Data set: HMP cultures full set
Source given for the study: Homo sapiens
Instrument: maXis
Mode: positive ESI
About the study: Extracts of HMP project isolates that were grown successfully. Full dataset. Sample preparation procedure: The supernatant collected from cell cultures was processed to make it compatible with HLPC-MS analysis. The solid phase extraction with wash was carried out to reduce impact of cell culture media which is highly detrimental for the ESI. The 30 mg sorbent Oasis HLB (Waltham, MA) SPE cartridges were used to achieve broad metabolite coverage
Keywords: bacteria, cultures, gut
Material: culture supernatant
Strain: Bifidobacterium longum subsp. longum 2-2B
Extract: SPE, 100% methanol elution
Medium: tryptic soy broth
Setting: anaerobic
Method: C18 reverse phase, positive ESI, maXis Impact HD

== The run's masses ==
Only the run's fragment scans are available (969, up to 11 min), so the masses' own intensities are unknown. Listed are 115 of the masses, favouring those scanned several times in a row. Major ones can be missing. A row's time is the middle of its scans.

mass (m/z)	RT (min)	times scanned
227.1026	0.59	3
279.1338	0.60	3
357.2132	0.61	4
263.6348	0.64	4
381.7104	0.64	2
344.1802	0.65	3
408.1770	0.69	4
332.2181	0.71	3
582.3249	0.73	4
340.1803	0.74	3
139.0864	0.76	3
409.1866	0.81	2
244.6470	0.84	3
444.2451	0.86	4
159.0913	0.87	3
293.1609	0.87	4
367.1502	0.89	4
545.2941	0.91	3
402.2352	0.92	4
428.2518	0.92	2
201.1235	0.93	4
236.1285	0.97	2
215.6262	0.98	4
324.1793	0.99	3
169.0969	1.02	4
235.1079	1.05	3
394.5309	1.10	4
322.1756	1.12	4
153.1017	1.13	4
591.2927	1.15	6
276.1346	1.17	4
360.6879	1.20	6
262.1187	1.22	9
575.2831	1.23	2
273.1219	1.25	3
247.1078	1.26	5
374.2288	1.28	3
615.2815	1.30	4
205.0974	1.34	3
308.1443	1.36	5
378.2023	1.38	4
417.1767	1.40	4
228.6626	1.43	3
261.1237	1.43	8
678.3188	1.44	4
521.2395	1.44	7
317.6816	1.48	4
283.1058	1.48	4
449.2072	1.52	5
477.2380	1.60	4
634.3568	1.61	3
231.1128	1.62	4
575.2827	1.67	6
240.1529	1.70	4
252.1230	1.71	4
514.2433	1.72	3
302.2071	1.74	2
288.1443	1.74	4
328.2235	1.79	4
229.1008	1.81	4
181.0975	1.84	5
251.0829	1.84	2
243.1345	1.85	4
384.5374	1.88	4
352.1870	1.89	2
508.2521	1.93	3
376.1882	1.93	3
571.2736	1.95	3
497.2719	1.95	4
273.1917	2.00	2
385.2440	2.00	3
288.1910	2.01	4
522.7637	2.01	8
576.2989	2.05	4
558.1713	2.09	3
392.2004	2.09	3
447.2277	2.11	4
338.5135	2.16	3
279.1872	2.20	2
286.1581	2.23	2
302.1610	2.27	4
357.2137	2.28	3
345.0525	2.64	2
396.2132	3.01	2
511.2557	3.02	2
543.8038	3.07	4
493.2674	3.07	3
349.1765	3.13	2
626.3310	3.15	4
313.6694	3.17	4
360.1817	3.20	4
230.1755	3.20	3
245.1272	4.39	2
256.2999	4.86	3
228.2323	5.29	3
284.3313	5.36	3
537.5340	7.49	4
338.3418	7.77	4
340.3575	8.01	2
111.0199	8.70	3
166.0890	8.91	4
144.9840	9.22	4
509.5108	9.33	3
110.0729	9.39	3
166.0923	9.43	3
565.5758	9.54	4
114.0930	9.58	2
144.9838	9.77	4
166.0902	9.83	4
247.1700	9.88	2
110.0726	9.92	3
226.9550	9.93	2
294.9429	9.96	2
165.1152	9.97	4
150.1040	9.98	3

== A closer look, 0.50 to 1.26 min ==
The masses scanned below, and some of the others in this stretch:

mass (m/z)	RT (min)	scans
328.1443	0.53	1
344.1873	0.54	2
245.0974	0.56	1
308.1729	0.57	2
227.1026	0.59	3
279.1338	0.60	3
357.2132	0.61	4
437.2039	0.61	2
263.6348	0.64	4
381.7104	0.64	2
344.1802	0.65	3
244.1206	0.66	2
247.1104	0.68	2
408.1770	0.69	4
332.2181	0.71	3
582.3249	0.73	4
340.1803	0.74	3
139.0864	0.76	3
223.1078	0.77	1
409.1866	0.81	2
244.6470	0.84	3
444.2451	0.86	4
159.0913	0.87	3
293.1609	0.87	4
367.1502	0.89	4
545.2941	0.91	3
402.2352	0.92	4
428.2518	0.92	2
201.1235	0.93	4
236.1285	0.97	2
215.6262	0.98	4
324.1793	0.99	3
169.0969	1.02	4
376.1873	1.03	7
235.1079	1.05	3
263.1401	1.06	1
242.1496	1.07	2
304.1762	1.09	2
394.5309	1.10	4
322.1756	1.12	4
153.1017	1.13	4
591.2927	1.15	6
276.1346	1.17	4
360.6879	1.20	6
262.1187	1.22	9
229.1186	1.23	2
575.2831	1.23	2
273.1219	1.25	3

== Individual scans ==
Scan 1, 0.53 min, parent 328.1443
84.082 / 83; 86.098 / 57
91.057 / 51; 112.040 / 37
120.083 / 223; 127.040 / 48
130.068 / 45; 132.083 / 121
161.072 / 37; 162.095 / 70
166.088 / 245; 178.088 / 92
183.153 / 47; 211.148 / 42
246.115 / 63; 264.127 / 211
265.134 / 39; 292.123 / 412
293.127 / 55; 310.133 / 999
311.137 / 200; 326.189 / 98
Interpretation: Losses from the precursor: H2O to 310.133, 2 H2O to 292.123, CH2O2 + H2O to 264.127.

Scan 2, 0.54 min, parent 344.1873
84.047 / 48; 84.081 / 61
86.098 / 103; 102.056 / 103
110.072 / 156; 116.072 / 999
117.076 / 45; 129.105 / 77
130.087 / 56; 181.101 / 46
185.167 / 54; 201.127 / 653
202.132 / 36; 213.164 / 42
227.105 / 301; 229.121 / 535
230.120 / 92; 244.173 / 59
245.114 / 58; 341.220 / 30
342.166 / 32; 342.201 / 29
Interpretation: Tentative composition C20H26NO4+. A better scan would help confirm this. Estimated probability 0.81.

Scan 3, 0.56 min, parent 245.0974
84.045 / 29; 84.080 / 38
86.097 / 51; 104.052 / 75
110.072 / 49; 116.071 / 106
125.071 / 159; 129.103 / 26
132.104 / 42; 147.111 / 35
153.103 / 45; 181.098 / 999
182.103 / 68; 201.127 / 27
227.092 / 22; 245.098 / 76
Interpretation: Fragment formulas: 125.071 C6H9N2O+, 116.071 C5H10NO2+, 104.052 C4H10NS+, 86.097 C5H12N+. Composition C10H17N2O3S+; not identified further.

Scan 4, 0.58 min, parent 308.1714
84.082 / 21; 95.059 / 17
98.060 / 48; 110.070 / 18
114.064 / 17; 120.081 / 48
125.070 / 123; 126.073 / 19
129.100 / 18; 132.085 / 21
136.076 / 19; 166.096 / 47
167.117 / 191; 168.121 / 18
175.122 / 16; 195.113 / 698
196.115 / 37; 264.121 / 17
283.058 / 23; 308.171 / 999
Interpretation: Assigned ions: 195.113 C10H15N2O2+, 167.117 C9H15N2O+. Ion C14H22N5O3+, likely [M+H]+ of C14H21N5O3; structure open. Estimated probability 0.79.

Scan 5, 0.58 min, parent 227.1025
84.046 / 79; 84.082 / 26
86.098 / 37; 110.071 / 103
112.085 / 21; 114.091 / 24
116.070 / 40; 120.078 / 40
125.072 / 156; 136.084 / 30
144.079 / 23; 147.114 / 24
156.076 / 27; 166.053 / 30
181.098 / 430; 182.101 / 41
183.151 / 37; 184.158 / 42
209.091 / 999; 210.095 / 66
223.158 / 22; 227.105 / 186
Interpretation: Ion C10H15N2O4+, likely [M+H]+ of C10H14N2O4; structure open. A better scan would help confirm this. Estimated probability 0.80.

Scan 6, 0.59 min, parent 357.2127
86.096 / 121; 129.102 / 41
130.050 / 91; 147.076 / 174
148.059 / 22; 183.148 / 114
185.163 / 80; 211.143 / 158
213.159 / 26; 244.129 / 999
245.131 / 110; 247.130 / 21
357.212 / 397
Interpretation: Peaks explained: 244.129 C10H18N3O4+, 211.143 C11H19N2O2+, 183.148 C10H19N2O+, 147.076 C5H11N2O3+, 130.050 C5H8NO3+, 86.096 C5H12N+. Tentatively Ile-Pro-Gln, CCC(C)C(N)C(=O)N1CCCC1C(=O)NC(CCC(N)=O)C(=O)O or a related isomer (C16H28N4O5, [M+H]+). Estimated probability 0.52.
Ranked candidates for C16H28N4O5 [M+H]+:
  Ile-Pro-Gln, CCC(C)C(N)C(=O)N1CCCC1C(=O)NC(CCC(N)=O)C(=O)O: 26%
  Leu-Pro-Gln, CC(C)CC(N)C(=O)N1CCCC1C(=O)NC(CCC(N)=O)C(=O)O: 15%
  none of these: 59%

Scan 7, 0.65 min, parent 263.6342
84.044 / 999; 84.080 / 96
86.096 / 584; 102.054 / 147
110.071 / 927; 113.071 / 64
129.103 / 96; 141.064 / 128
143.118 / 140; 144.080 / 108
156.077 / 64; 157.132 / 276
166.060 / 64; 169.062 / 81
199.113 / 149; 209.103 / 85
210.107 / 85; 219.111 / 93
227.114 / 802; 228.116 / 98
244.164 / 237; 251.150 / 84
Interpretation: No confident match or formula.

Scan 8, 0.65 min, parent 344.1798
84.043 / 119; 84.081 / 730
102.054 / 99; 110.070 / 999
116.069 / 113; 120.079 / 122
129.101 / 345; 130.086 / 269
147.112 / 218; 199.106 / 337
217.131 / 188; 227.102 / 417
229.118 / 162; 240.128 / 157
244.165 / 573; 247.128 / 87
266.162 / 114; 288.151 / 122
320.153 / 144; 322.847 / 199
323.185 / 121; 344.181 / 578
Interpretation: Tentatively Pro-Glu-Val, CC(C)C(NC(=O)C(CCC(=O)O)NC(=O)C1CCCN1)C(=O)O or a related isomer (C15H25N3O6, [M+H]+). A better scan would help confirm this. Estimated probability 0.55.

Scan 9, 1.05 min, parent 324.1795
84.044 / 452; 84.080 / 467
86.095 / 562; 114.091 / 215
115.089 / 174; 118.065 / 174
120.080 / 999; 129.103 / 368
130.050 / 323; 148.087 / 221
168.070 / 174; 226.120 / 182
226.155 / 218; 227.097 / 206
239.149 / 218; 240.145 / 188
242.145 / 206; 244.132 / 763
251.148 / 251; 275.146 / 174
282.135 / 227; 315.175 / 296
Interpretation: Tentative composition C17H26NO5+. Estimated probability 0.58.

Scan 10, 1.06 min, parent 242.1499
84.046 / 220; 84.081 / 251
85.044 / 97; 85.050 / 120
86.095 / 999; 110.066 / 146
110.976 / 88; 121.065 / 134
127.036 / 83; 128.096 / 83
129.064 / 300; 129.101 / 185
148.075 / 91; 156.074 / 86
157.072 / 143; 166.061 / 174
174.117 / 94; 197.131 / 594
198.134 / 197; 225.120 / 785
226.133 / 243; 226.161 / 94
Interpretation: Composition C11H20N3O3+; not identified further. A better scan would help confirm this.

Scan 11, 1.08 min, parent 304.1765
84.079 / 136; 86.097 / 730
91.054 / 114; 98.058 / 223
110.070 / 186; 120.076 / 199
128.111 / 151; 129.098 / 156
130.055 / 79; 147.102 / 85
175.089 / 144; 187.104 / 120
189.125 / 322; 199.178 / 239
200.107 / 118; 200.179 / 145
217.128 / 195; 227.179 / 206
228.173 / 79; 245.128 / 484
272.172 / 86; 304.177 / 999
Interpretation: Ion C15H22N5O2+, likely [M+H]+ of C15H21N5O2; structure open. Estimated probability 0.74.
Ranked candidates for C15H21N5O2 [M+H]+:
  N=C(N)NCCCC1NC(=O)C(Cc2ccccc2)NC1=O: 41%
  none of these: 59%

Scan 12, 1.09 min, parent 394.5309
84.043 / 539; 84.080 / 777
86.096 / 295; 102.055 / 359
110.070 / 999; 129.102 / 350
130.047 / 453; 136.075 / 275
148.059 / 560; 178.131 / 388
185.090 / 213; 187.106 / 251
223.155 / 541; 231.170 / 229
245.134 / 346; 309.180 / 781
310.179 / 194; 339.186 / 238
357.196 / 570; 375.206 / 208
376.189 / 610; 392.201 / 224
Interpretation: By mass alone: 102.055 C4H8NO2+, 86.096 C5H12N+, 84.080 C5H10N+. Possible markers: 86.096 (leucine or isoleucine immonium), 84.080 (lysine or pipecolate immonium).

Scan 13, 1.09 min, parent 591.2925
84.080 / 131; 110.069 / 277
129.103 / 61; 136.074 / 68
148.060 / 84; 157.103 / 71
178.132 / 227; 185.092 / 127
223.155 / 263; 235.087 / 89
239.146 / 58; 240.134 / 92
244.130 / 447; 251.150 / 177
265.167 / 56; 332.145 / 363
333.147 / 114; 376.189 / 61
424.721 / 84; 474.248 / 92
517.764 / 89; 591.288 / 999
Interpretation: By mass alone: 129.103 C6H13N2O+, 84.080 C5H10N+. Possible markers: 84.080 (lysine or pipecolate immonium).

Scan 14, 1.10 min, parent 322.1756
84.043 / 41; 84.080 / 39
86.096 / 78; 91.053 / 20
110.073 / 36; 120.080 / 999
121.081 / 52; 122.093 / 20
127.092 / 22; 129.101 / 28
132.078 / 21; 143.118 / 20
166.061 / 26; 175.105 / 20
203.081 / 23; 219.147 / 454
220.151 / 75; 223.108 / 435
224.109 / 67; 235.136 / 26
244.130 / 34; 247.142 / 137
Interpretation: Peaks explained: 223.108 C11H15N2O3+, 219.147 C13H19N2O+, 120.080 C8H10N+. Likely Val-Phe-Gly, CC(C)C(N)C(=O)NC(Cc1ccccc1)C(=O)NCC(=O)O or a close isomer (C16H23N3O4, [M+H]+). Estimated probability 0.77. Class: Polypeptides.

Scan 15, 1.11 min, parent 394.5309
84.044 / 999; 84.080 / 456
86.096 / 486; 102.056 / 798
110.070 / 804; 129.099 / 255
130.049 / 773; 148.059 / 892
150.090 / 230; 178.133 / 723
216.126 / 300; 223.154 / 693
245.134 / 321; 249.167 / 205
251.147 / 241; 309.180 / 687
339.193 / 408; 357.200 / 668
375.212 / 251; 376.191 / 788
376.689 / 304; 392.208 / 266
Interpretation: By mass alone: 130.049 C5H8NO3+, 86.096 C5H12N+, 84.080 C5H10N+, 84.044 C4H6NO+. Possible markers: 86.096 (leucine or isoleucine immonium), 84.080 (lysine or pipecolate immonium), 84.044 (glutamate or glutamine fragment).

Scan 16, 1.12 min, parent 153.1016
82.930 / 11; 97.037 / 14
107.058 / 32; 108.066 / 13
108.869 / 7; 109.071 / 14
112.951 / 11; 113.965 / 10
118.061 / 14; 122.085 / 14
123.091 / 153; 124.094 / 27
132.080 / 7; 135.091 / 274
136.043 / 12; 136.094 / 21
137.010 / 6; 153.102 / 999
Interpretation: Ion C8H13N2O+, likely [M+H]+ of C8H12N2O; structure open. A better scan would help confirm this. Estimated probability 0.79.

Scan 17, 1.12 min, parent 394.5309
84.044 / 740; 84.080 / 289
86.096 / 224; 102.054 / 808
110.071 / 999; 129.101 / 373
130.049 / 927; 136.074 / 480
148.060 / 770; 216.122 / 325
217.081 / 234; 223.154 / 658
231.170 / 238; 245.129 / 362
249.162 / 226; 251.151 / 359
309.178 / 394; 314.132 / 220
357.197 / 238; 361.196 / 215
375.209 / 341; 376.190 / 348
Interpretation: By mass alone: 130.049 C5H8NO3+, 102.054 C4H8NO2+, 86.096 C5H12N+, 84.080 C5H10N+, 84.044 C4H6NO+. Possible markers: 86.096 (leucine or isoleucine immonium), 84.080 (lysine or pipecolate immonium), 84.044 (glutamate or glutamine fragment).

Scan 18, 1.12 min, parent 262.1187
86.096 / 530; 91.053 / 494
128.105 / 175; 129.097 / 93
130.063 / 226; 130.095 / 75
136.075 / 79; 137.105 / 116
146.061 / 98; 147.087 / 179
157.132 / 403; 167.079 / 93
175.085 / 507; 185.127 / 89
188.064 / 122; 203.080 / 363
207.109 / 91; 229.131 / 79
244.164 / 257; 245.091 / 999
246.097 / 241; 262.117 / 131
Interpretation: Fragment formulas: 245.091 C13H13N2O3+, 175.085 C10H11N2O+, 91.053 C7H7+, 86.096 C5H12N+. Ion C13H16N3O3+, likely [M+H]+ of C13H15N3O3; structure open. Estimated probability 0.80.
Ranked candidates for C13H15N3O3 [M+H]+:
  2-[(2S,5S)-5-benzyl-3,6-dioxopiperazin-2-yl]acetamide, NC(=O)CC1NC(=O)C(Cc2ccccc2)NC1=O (in silico): 21%
  none of these: 79%

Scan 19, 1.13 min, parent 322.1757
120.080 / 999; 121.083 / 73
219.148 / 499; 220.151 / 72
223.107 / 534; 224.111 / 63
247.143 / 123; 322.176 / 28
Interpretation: Assigned ions: 223.107 C11H15N2O3+, 219.148 C13H19N2O+, 120.080 C8H10N+. Likely Val-Phe-Gly, CC(C)C(N)C(=O)NC(Cc1ccccc1)C(=O)NCC(=O)O or a close isomer (C16H23N3O4, [M+H]+). Estimated probability 0.79. Class: Polypeptides.

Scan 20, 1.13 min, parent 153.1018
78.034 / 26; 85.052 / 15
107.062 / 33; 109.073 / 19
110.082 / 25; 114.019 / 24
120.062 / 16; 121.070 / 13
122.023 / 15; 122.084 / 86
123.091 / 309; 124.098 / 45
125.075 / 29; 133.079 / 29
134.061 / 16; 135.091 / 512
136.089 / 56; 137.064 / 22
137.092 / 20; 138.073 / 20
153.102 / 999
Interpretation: Ion C8H13N2O+, likely [M+H]+ of C8H12N2O; structure open. Estimated probability 0.87. Class: Diazines. A better scan would help confirm this.
Ranked candidates for C8H12N2O [M+H]+:
  2-(3,6-dimethylpyrazin-2-yl)ethanol, Cc1cnc(C)c(CCO)n1: 13%
  CCc1cncc(CCO)n1 (in silico): 3%
  Cc1cnc(CCO)c(C)n1 (in silico): 3%
  CCc1cnc(CCO)cn1 (in silico): 3%
  none of these: 78%

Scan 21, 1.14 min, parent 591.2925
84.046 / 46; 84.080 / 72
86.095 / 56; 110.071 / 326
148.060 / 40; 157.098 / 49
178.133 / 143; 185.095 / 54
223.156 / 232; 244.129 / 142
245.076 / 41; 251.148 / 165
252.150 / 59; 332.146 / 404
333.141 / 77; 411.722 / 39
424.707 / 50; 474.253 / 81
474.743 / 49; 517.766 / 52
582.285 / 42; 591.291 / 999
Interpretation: By mass alone: 86.095 C5H12N+, 84.080 C5H10N+. Possible markers: 84.080 (lysine or pipecolate immonium).

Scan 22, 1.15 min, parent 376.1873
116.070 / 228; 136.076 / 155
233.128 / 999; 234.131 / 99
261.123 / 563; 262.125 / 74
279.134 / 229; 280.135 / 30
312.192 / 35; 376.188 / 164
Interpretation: Fragment formulas: 279.134 C14H19N2O4+, 261.123 C14H17N2O3+, 233.128 C13H17N2O2+. Likely Pro-Tyr-Pro, O=C(NC(Cc1ccc(O)cc1)C(=O)N1CCCC1C(=O)O)C1CCCN1 or a close isomer (C19H25N3O5, [M+H]+). Estimated probability 0.74.

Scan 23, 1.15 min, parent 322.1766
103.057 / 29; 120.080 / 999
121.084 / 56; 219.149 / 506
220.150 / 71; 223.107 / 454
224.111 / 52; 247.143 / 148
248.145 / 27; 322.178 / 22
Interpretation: Likely Val-Phe-Gly, CC(C)C(N)C(=O)NC(Cc1ccccc1)C(=O)NCC(=O)O or a close isomer (C16H23N3O4, [M+H]+). Estimated probability 0.79.

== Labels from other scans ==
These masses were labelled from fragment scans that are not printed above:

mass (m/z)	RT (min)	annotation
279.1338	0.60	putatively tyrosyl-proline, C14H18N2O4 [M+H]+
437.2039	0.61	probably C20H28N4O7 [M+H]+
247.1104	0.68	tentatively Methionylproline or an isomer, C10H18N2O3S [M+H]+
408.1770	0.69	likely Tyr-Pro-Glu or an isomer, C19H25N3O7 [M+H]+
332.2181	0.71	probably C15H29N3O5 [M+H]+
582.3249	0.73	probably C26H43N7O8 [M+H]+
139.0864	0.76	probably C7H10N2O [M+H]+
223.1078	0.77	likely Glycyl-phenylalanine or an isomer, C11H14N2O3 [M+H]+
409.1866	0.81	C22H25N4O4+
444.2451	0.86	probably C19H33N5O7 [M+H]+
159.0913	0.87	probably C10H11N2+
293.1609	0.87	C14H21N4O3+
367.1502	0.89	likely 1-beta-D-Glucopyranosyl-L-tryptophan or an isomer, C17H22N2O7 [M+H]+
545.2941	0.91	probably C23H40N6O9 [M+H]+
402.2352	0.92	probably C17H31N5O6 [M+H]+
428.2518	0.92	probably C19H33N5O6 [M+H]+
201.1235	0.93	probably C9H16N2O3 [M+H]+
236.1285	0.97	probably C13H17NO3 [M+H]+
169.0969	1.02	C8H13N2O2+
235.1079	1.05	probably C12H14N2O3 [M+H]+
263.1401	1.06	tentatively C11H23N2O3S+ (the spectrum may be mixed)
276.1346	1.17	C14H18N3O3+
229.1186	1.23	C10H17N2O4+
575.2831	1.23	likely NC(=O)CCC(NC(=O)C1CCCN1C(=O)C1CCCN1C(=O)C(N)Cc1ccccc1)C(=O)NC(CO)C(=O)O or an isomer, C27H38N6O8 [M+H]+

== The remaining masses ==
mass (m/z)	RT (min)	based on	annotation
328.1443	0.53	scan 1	not assigned
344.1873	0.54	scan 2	tentatively C20H26NO4+
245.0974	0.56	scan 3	probably C10H17N2O3S+
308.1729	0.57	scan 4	probably C14H21N5O3 [M+H]+
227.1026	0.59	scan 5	probably C10H14N2O4 [M+H]+
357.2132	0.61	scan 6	tentatively Ile-Pro-Gln or an isomer, C16H28N4O5 [M+H]+
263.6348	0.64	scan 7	not assigned
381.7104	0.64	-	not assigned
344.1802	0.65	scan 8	tentatively Pro-Glu-Val or an isomer, C15H25N3O6 [M+H]+
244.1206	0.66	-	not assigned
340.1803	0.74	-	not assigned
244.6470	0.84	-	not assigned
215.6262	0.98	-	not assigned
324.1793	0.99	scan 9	tentatively C17H26NO5+
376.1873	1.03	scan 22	likely Pro-Tyr-Pro or an isomer, C19H25N3O5 [M+H]+
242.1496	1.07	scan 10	probably C11H20N3O3+
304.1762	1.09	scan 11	probably C15H21N5O2 [M+H]+
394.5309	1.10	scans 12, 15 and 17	not assigned
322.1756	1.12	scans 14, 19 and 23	likely Val-Phe-Gly or an isomer, C16H23N3O4 [M+H]+
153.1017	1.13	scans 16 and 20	probably C8H12N2O [M+H]+
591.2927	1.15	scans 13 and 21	not assigned
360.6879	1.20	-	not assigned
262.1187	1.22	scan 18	probably C13H15N3O3 [M+H]+
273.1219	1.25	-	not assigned